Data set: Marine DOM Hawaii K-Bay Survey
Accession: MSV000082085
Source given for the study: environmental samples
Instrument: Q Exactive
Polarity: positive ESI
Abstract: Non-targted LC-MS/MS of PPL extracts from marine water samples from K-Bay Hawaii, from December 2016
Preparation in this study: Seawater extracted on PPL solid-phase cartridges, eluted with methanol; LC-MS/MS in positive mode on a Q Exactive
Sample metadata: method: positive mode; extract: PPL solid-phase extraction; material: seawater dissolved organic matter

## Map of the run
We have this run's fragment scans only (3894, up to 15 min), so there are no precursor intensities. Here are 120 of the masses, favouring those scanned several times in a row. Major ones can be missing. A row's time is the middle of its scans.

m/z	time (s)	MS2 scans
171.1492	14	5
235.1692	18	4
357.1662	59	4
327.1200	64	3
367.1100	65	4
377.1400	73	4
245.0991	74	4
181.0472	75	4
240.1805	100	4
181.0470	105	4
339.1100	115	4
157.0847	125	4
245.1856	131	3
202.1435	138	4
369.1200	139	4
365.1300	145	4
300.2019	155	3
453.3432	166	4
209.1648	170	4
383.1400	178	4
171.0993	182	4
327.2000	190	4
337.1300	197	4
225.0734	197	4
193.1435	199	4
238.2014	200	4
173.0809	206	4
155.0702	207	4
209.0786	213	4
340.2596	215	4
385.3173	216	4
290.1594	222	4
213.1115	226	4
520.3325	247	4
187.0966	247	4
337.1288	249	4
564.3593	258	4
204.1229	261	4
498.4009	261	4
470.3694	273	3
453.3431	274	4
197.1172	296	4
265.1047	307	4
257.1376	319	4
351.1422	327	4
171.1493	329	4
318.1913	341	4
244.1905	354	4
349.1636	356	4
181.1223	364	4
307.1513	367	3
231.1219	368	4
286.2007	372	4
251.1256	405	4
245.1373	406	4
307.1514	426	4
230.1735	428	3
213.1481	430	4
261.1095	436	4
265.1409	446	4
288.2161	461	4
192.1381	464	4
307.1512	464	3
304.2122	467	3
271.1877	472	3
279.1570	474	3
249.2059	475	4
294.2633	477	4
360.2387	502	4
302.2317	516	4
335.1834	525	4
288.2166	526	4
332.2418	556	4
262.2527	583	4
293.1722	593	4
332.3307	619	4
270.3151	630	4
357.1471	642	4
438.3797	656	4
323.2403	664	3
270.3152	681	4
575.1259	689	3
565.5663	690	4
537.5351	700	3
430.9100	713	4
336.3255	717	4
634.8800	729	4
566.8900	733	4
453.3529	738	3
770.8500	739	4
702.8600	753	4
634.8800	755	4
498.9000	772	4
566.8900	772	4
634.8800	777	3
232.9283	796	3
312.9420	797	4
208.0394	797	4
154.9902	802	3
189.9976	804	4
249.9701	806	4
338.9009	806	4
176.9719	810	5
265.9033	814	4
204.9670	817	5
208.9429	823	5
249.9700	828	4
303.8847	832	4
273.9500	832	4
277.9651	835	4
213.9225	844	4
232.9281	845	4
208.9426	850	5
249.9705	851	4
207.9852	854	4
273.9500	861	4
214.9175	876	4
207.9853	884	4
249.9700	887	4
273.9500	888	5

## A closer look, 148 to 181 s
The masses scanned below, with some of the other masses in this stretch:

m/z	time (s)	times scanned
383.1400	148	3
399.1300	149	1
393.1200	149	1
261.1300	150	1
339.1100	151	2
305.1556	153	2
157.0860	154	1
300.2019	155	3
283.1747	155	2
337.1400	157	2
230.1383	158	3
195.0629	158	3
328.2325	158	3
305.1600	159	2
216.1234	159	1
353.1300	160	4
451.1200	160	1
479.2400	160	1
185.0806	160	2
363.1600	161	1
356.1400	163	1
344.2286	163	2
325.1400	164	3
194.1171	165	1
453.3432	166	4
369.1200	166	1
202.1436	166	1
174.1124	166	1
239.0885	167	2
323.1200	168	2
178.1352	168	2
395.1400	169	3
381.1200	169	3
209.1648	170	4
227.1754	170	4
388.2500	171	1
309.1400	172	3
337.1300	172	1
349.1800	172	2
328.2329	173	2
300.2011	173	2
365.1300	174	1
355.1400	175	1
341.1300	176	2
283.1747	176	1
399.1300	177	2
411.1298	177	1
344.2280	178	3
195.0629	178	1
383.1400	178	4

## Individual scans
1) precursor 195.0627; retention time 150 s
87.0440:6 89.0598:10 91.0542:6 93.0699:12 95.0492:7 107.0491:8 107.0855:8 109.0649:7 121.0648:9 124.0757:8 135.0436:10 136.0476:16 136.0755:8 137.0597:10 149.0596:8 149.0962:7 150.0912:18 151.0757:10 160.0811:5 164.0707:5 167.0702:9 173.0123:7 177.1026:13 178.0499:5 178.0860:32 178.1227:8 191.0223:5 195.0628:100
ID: Ion formula probably C8H12NaO4+. This spectrum alone may not be enough to confirm it.

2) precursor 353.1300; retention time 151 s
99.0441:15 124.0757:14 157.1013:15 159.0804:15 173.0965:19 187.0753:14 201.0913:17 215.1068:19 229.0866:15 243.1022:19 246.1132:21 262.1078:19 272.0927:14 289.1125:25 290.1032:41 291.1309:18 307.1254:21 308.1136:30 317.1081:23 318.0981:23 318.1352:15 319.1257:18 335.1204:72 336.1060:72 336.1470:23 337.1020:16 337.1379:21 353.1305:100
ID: Ion formula probably C17H19F2N2O4+. This scan alone may not settle the call. (p = 0.66).
Peak formulas, by exact mass:
m/z 353.1305 C17H19F2N2O4+ (precursor)
m/z 336.1060 C17H16F2NO4+ loss of NH3
m/z 335.1204 C17H17F2N2O3+ loss of H2O
m/z 317.1081 C17H15F2N2O2+ loss of 2 H2O
m/z 307.1254 C16H17F2N2O2+ loss of CH2O2
m/z 291.1309 C16H17F2N2O+ loss of CH2O3
m/z 272.0927 C15H14NO4+ loss of C2H5F2N
m/z 262.1078 C14H16NO4+ loss of C3H3F2N
m/z 187.0753 C12H11O2+
m/z 159.0804 C11H11O+
m/z 157.1013 C12H13+
m/z 124.0757 C7H10NO+
m/z 99.0441 C5H7O2+

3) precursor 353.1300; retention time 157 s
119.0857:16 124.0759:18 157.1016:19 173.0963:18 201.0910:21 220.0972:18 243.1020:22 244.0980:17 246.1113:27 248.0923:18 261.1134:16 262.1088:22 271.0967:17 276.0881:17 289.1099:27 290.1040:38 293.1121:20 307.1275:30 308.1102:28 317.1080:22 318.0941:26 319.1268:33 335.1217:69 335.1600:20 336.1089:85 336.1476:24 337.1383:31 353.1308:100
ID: Ion formula probably C17H19F2N2O4+. This scan alone may not settle the call. (p = 0.71).
Peak formulas, by exact mass:
m/z 353.1308 C17H19F2N2O4+ (precursor)
m/z 335.1217 C17H17F2N2O3+ loss of H2O
m/z 318.0941 C17H14F2NO3+ loss of H2O + NH3
m/z 308.1102 C16H16F2NO3+ loss of CH3NO
m/z 289.1099 C16H16FNO3+•
m/z 271.0967 C16H15O4+ loss of CH4F2N2
m/z 262.1088 C14H16NO4+ loss of C3H3F2N
m/z 261.1134 C15H17O4+ loss of C2H2F2N2
m/z 248.0923 C13H14NO4+
m/z 246.1113 C14H16NO3+
m/z 201.0910 C13H13O2+
m/z 173.0963 C12H13O+
m/z 124.0759 C7H10NO+
m/z 119.0857 C9H11+

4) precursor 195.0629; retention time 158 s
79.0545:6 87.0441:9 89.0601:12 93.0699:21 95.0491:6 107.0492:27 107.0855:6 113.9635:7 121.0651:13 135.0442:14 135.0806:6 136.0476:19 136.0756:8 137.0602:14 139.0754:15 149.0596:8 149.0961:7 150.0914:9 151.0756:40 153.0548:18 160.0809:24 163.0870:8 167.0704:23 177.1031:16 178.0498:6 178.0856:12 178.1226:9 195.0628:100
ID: Ion formula probably C8H12NaO4+. This spectrum alone may not be enough to confirm it.

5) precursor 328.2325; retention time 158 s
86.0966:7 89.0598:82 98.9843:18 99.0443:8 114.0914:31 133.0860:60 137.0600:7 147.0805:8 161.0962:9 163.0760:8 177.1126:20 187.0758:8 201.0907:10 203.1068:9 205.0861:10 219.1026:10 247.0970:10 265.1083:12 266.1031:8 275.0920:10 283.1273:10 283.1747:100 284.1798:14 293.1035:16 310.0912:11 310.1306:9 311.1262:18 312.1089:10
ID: Ion formula probably C14H34NO7+. (p = 0.88). Likely class: Organooxygen compounds. This scan alone may not settle the call.
Peak formulas, by exact mass:
m/z 283.1747 C12H27O7+ loss of C2H7N
m/z 177.1126 C8H17O4+
m/z 163.0760 C10H11O2+
m/z 161.0962 C11H13O+
m/z 147.0805 C10H11O+
m/z 137.0600 C8H9O2+
m/z 133.0860 C6H13O3+
m/z 99.0443 C5H7O2+
m/z 89.0598 C4H9O2+

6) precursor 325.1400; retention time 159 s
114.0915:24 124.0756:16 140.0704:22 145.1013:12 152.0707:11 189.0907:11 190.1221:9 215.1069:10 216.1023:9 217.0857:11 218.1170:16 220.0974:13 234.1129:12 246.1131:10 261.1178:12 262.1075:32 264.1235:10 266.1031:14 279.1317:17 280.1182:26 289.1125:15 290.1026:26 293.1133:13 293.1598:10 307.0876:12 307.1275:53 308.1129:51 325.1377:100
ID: Likely formula C15H20N2O6 ([M+H]+, ion C15H21N2O6+). (p = 0.78).
Peak formulas, by exact mass:
m/z 325.1377 C15H21N2O6+ (precursor)
m/z 308.1129 C15H18NO6+ loss of NH3
m/z 307.1275 C15H19N2O5+ loss of H2O
m/z 293.1133 C14H17N2O5+ loss of CH4O
m/z 290.1026 C15H16NO5+ loss of H2O + NH3
m/z 280.1182 C14H18NO5+ loss of CH3NO
m/z 266.1031 C13H16NO5+ loss of C2H5NO
m/z 264.1235 C14H18NO4+ loss of CH3NO2
m/z 262.1075 C14H16NO4+ loss of CH5NO2
m/z 246.1131 C14H16NO3+ loss of CH5NO3
m/z 234.1129 C13H16NO3+ loss of C2H5NO3
m/z 220.0974 C12H14NO3+
m/z 218.1170 C13H16NO2+
m/z 217.0857 C13H13O3+
m/z 216.1023 C13H14NO2+
m/z 215.1069 C14H15O2+
m/z 190.1221 C12H16NO+
m/z 189.0907 C12H13O2+
m/z 152.0707 C8H10NO2+
m/z 145.1013 C11H13+
m/z 140.0704 C7H10NO2+
m/z 124.0756 C7H10NO+
m/z 114.0915 C6H12NO+

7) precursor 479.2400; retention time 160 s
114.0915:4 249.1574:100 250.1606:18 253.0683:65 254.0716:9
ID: Candidate ion formulas, none certain: C24H35N2O8+ 0.10. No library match.

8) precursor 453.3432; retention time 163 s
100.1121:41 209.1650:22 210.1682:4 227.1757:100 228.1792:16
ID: Composition C24H45N4O4+; not identified further. (p = 0.91).
Peak formulas, by exact mass:
m/z 227.1757 C12H23N2O2+
m/z 209.1650 C12H21N2O+
m/z 100.1121 C6H14N+

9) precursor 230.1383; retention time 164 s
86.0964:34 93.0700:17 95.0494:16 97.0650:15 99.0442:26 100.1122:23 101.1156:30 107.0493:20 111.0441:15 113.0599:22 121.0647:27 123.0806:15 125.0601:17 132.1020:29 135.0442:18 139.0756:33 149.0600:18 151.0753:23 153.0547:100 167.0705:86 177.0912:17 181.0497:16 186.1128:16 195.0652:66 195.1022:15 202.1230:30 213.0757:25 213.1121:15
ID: Composition C11H20NO4+; not identified further. (p = 0.99).
Peak formulas, by exact mass:
m/z 213.1121 C11H17O4+ loss of NH3
m/z 195.1022 C11H15O3+ loss of H2O + NH3
m/z 186.1128 C9H16NO3+ loss of C2H4O
m/z 177.0912 C11H13O2+ loss of 2 H2O + NH3
m/z 167.0705 C9H11O3+
m/z 153.0547 C8H9O3+
m/z 151.0753 C9H11O2+
m/z 149.0600 C9H9O2+
m/z 139.0756 C8H11O2+ loss of C3H9NO2
m/z 135.0442 C8H7O2+
m/z 125.0601 C7H9O2+
m/z 123.0806 C8H11O+
m/z 121.0647 C8H9O+
m/z 113.0599 C6H9O2+
m/z 111.0441 C6H7O2+
m/z 107.0493 C7H7O+
m/z 99.0442 C5H7O2+
m/z 97.0650 C6H9O+
m/z 95.0494 C6H7O+
m/z 93.0700 C7H9+

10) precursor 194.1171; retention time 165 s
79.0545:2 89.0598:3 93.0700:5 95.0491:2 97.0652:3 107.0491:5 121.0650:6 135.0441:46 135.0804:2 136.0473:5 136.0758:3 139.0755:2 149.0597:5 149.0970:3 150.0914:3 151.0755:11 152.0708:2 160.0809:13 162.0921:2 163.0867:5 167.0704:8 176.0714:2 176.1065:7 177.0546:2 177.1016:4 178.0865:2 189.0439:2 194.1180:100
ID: Composition C11H16NO2+; not identified further. (p = 0.94).
Peak formulas, by exact mass:
m/z 194.1180 C11H16NO2+ (precursor)
m/z 178.0865 C10H12NO2+ loss of CH4
m/z 176.1065 C11H14NO+ loss of H2O
m/z 162.0921 C10H12NO+ loss of CH4O
m/z 152.0708 C8H10NO2+ loss of C3H6
m/z 151.0755 C9H11O2+ loss of C2H5N
m/z 150.0914 C9H12NO+ loss of C2H4O
m/z 149.0970 C10H13O+ loss of CH3NO
m/z 149.0597 C9H9O2+ loss of C2H7N
m/z 139.0755 C8H11O2+ loss of C3H5N
m/z 136.0758 C8H10NO+ loss of C3H6O
m/z 135.0804 C9H11O+ loss of C2H5NO
m/z 135.0441 C8H7O2+ loss of C3H9N
m/z 121.0650 C8H9O+ loss of C3H7NO
m/z 107.0491 C7H7O+ loss of C4H9NO
m/z 97.0652 C6H9O+ loss of C5H7NO
m/z 93.0700 C7H9+
m/z 79.0545 C6H7+

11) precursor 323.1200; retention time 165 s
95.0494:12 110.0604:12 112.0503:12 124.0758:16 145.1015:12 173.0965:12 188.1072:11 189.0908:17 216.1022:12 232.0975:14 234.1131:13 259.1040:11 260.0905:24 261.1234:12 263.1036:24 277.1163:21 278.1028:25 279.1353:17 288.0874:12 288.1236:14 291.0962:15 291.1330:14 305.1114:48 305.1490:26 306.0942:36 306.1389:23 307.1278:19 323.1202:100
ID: Mass differences fit NH3 to 306.0942, CH2O2 + H2O to 259.1040. By mass alone: 145.1015 C11H13+, 112.0503 C4H6N3O+, 110.0604 C6H8NO+, 95.0494 C6H7O+. No formula scored well. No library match.

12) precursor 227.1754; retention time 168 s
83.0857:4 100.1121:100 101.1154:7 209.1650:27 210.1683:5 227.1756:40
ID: Composition C12H23N2O2+; not identified further. (p = 1.00).
Peak formulas, by exact mass:
m/z 227.1756 C12H23N2O2+ (precursor)
m/z 209.1650 C12H21N2O+ loss of H2O
m/z 100.1121 C6H14N+
m/z 83.0857 C6H11+

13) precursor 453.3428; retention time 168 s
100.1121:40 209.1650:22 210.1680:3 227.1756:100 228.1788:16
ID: Composition C24H45N4O4+; not identified further. (p = 0.91).
Peak formulas, by exact mass:
m/z 227.1756 C12H23N2O2+
m/z 209.1650 C12H21N2O+
m/z 100.1121 C6H14N+

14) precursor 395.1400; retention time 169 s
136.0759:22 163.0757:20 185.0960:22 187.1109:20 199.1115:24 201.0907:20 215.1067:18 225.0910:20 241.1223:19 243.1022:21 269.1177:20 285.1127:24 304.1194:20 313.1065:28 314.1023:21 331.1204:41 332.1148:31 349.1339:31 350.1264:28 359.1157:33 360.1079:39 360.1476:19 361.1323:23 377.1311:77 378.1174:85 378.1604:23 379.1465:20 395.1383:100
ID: Ion formula probably C22H20FN2O4+. This scan alone may not settle the call. (p = 0.76).
Peak formulas, by exact mass:
m/z 395.1383 C22H20FN2O4+ (precursor)
m/z 377.1311 C22H18FN2O3+ loss of H2O
m/z 361.1323 C22H19NO4+•
m/z 360.1476 C22H20N2O3+•
m/z 359.1157 C22H17NO4+•
m/z 350.1264 C20H18N2O4+•
m/z 349.1339 C21H18FN2O2+ loss of CH2O2
m/z 332.1148 C20H16N2O3+•
m/z 304.1194 C19H16N2O2+•
m/z 285.1127 C17H17O4+
m/z 215.1067 C14H15O2+
m/z 201.0907 C13H13O2+
m/z 199.1115 C14H15O+
m/z 187.1109 C13H15O+
m/z 185.0960 C13H13O+
m/z 136.0759 C8H10NO+

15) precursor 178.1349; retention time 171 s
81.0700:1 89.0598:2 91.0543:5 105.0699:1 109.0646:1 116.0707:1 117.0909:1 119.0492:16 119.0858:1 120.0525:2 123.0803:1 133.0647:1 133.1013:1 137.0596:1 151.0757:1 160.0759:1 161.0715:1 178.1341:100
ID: By mass alone: 105.0699 C8H9+, 91.0543 C7H7+. Often a marker: 91.0543 (benzyl or tropylium); isomers are possible. No formula scored well. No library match.

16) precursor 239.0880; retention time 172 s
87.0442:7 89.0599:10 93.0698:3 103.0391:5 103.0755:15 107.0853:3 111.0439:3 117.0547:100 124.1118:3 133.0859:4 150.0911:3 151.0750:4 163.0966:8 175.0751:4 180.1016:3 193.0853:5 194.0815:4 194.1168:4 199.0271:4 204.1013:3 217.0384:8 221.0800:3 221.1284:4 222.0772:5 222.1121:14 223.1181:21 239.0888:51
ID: By mass alone: 117.0547 C5H9O3+, 89.0599 C4H9O2+, 87.0442 C4H7O2+. Candidate ion formulas, none certain: C7H15N2O7+ 0.30. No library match.

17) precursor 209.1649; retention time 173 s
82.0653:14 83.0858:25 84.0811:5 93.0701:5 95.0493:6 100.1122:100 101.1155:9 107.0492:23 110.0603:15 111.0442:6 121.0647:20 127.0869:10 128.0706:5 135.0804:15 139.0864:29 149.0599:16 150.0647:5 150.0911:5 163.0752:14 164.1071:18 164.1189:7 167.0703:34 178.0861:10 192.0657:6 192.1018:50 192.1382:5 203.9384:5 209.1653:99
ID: Composition C12H21N2O+; not identified further. (p = 0.96).
Peak formulas, by exact mass:
m/z 209.1653 C12H21N2O+ (precursor)
m/z 192.1382 C12H18NO+ loss of NH3
m/z 164.1071 C10H14NO+ loss of C2H7N
m/z 150.0911 C9H12NO+ loss of C3H9N
m/z 139.0864 C7H11N2O+ loss of C5H10
m/z 135.0804 C9H11O+ loss of C3H10N2
m/z 127.0869 C6H11N2O+ loss of C6H10
m/z 121.0647 C8H9O+ loss of C4H12N2
m/z 110.0603 C6H8NO+ loss of C6H13N
m/z 107.0492 C7H7O+
m/z 100.1122 C6H14N+
m/z 95.0493 C6H7O+
m/z 93.0701 C7H9+
m/z 84.0811 C5H10N+
m/z 83.0858 C6H11+
m/z 82.0653 C5H8N+

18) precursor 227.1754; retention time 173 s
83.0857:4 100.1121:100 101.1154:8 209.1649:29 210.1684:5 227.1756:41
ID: Composition C12H23N2O2+; not identified further. (p = 1.00).
Peak formulas, by exact mass:
m/z 227.1756 C12H23N2O2+ (precursor)
m/z 209.1649 C12H21N2O+ loss of H2O
m/z 100.1121 C6H14N+
m/z 83.0857 C6H11+

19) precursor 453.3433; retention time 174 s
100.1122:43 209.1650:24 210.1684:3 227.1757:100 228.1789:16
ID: Composition C24H45N4O4+; not identified further. (p = 0.91).
Peak formulas, by exact mass:
m/z 227.1757 C12H23N2O2+
m/z 209.1650 C12H21N2O+
m/z 100.1122 C6H14N+

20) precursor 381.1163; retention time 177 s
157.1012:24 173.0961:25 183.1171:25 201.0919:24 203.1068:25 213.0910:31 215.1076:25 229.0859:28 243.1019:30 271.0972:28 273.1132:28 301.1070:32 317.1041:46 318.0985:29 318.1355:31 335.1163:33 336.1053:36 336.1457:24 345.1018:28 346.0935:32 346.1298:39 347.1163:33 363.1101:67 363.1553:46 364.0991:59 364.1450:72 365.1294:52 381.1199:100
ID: Reads as metal adduct ion. (p = 0.63)

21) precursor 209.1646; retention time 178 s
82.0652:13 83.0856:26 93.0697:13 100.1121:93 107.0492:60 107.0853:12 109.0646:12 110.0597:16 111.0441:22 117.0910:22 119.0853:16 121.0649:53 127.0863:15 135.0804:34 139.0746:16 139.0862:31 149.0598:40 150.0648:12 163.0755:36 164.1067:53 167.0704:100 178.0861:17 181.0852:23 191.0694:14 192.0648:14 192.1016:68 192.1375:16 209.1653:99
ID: Composition C12H21N2O+; not identified further. This scan alone may not settle the call. (p = 0.94).
Peak formulas, by exact mass:
m/z 209.1653 C12H21N2O+ (precursor)
m/z 192.1375 C12H18NO+ loss of NH3
m/z 164.1067 C10H14NO+ loss of C2H7N
m/z 139.0862 C7H11N2O+ loss of C5H10
m/z 135.0804 C9H11O+ loss of C3H10N2
m/z 127.0863 C6H11N2O+ loss of C6H10
m/z 121.0649 C8H9O+ loss of C4H12N2
m/z 119.0853 C9H11+ loss of C3H10N2O
m/z 110.0597 C6H8NO+ loss of C6H13N
m/z 109.0646 C7H9O+
m/z 107.0853 C8H11+
m/z 107.0492 C7H7O+
m/z 100.1121 C6H14N+
m/z 93.0697 C7H9+
m/z 83.0856 C6H11+
m/z 82.0652 C5H8N+

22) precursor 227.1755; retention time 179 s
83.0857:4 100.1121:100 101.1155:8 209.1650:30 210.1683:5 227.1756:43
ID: Composition C12H23N2O2+; not identified further. (p = 1.00).
Peak formulas, by exact mass:
m/z 227.1756 C12H23N2O2+ (precursor)
m/z 209.1650 C12H21N2O+ loss of H2O
m/z 100.1121 C6H14N+
m/z 83.0857 C6H11+

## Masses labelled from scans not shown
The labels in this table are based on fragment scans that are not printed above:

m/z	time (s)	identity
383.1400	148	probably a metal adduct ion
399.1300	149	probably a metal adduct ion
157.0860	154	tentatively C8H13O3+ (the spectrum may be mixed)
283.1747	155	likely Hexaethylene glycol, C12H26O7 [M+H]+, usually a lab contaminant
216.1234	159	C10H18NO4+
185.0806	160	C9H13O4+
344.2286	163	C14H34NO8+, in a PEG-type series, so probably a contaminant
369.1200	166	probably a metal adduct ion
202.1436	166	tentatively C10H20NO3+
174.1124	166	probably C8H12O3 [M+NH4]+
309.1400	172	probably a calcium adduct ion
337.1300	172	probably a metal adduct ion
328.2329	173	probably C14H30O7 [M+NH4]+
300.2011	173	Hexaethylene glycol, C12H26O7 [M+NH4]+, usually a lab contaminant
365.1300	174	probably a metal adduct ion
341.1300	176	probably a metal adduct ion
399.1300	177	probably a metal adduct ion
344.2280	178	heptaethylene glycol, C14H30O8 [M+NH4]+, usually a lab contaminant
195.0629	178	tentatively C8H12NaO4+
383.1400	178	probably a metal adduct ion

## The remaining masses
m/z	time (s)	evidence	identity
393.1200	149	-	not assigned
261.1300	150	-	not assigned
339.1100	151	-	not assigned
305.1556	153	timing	probably [M+Na]+ of the molecule that gives 283.1747 (likely Hexaethylene glycol), usually a lab contaminant
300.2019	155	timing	probably [M+NH4]+ of the molecule that gives 283.1747 (likely Hexaethylene glycol), usually a lab contaminant
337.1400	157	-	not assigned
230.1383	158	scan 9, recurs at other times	C11H20NO4+ (perhaps background, or a peak's tail)
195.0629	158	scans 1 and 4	tentatively C8H12NaO4+
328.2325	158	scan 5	tentatively C14H34NO7+
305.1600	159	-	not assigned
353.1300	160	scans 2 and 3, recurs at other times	tentatively C17H19F2N2O4+ (perhaps background, or a peak's tail)
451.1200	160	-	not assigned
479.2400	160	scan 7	not assigned
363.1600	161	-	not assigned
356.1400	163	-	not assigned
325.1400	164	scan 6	probably C15H20N2O6 [M+H]+
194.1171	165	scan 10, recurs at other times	C11H16NO2+ (perhaps background, or a peak's tail)
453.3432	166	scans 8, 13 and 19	C24H45N4O4+
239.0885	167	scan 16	not assigned
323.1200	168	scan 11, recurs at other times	not assigned (perhaps background, or a peak's tail)
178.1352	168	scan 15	not assigned
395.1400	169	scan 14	tentatively C22H20FN2O4+
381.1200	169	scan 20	probably a metal adduct ion
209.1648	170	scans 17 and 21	C12H21N2O+
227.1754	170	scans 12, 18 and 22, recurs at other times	C12H23N2O2+ (perhaps background, or a peak's tail)
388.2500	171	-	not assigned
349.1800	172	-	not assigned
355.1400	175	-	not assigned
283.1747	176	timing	probably [M+H]+ of the molecule that gives 300.2011 (Hexaethylene glycol), usually a lab contaminant
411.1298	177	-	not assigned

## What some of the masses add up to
- At 155 s, 3 masses probably come from one molecule, likely Hexaethylene glycol (C12H26O7), usually a lab contaminant: 283.1747 [M+H]+, 305.1556 [M+Na]+ and 300.2019 [M+NH4]+.
- At 173 s, 2 masses probably come from one molecule, Hexaethylene glycol (C12H26O7), usually a lab contaminant: 300.2011 [M+NH4]+ and 283.1747 [M+H]+.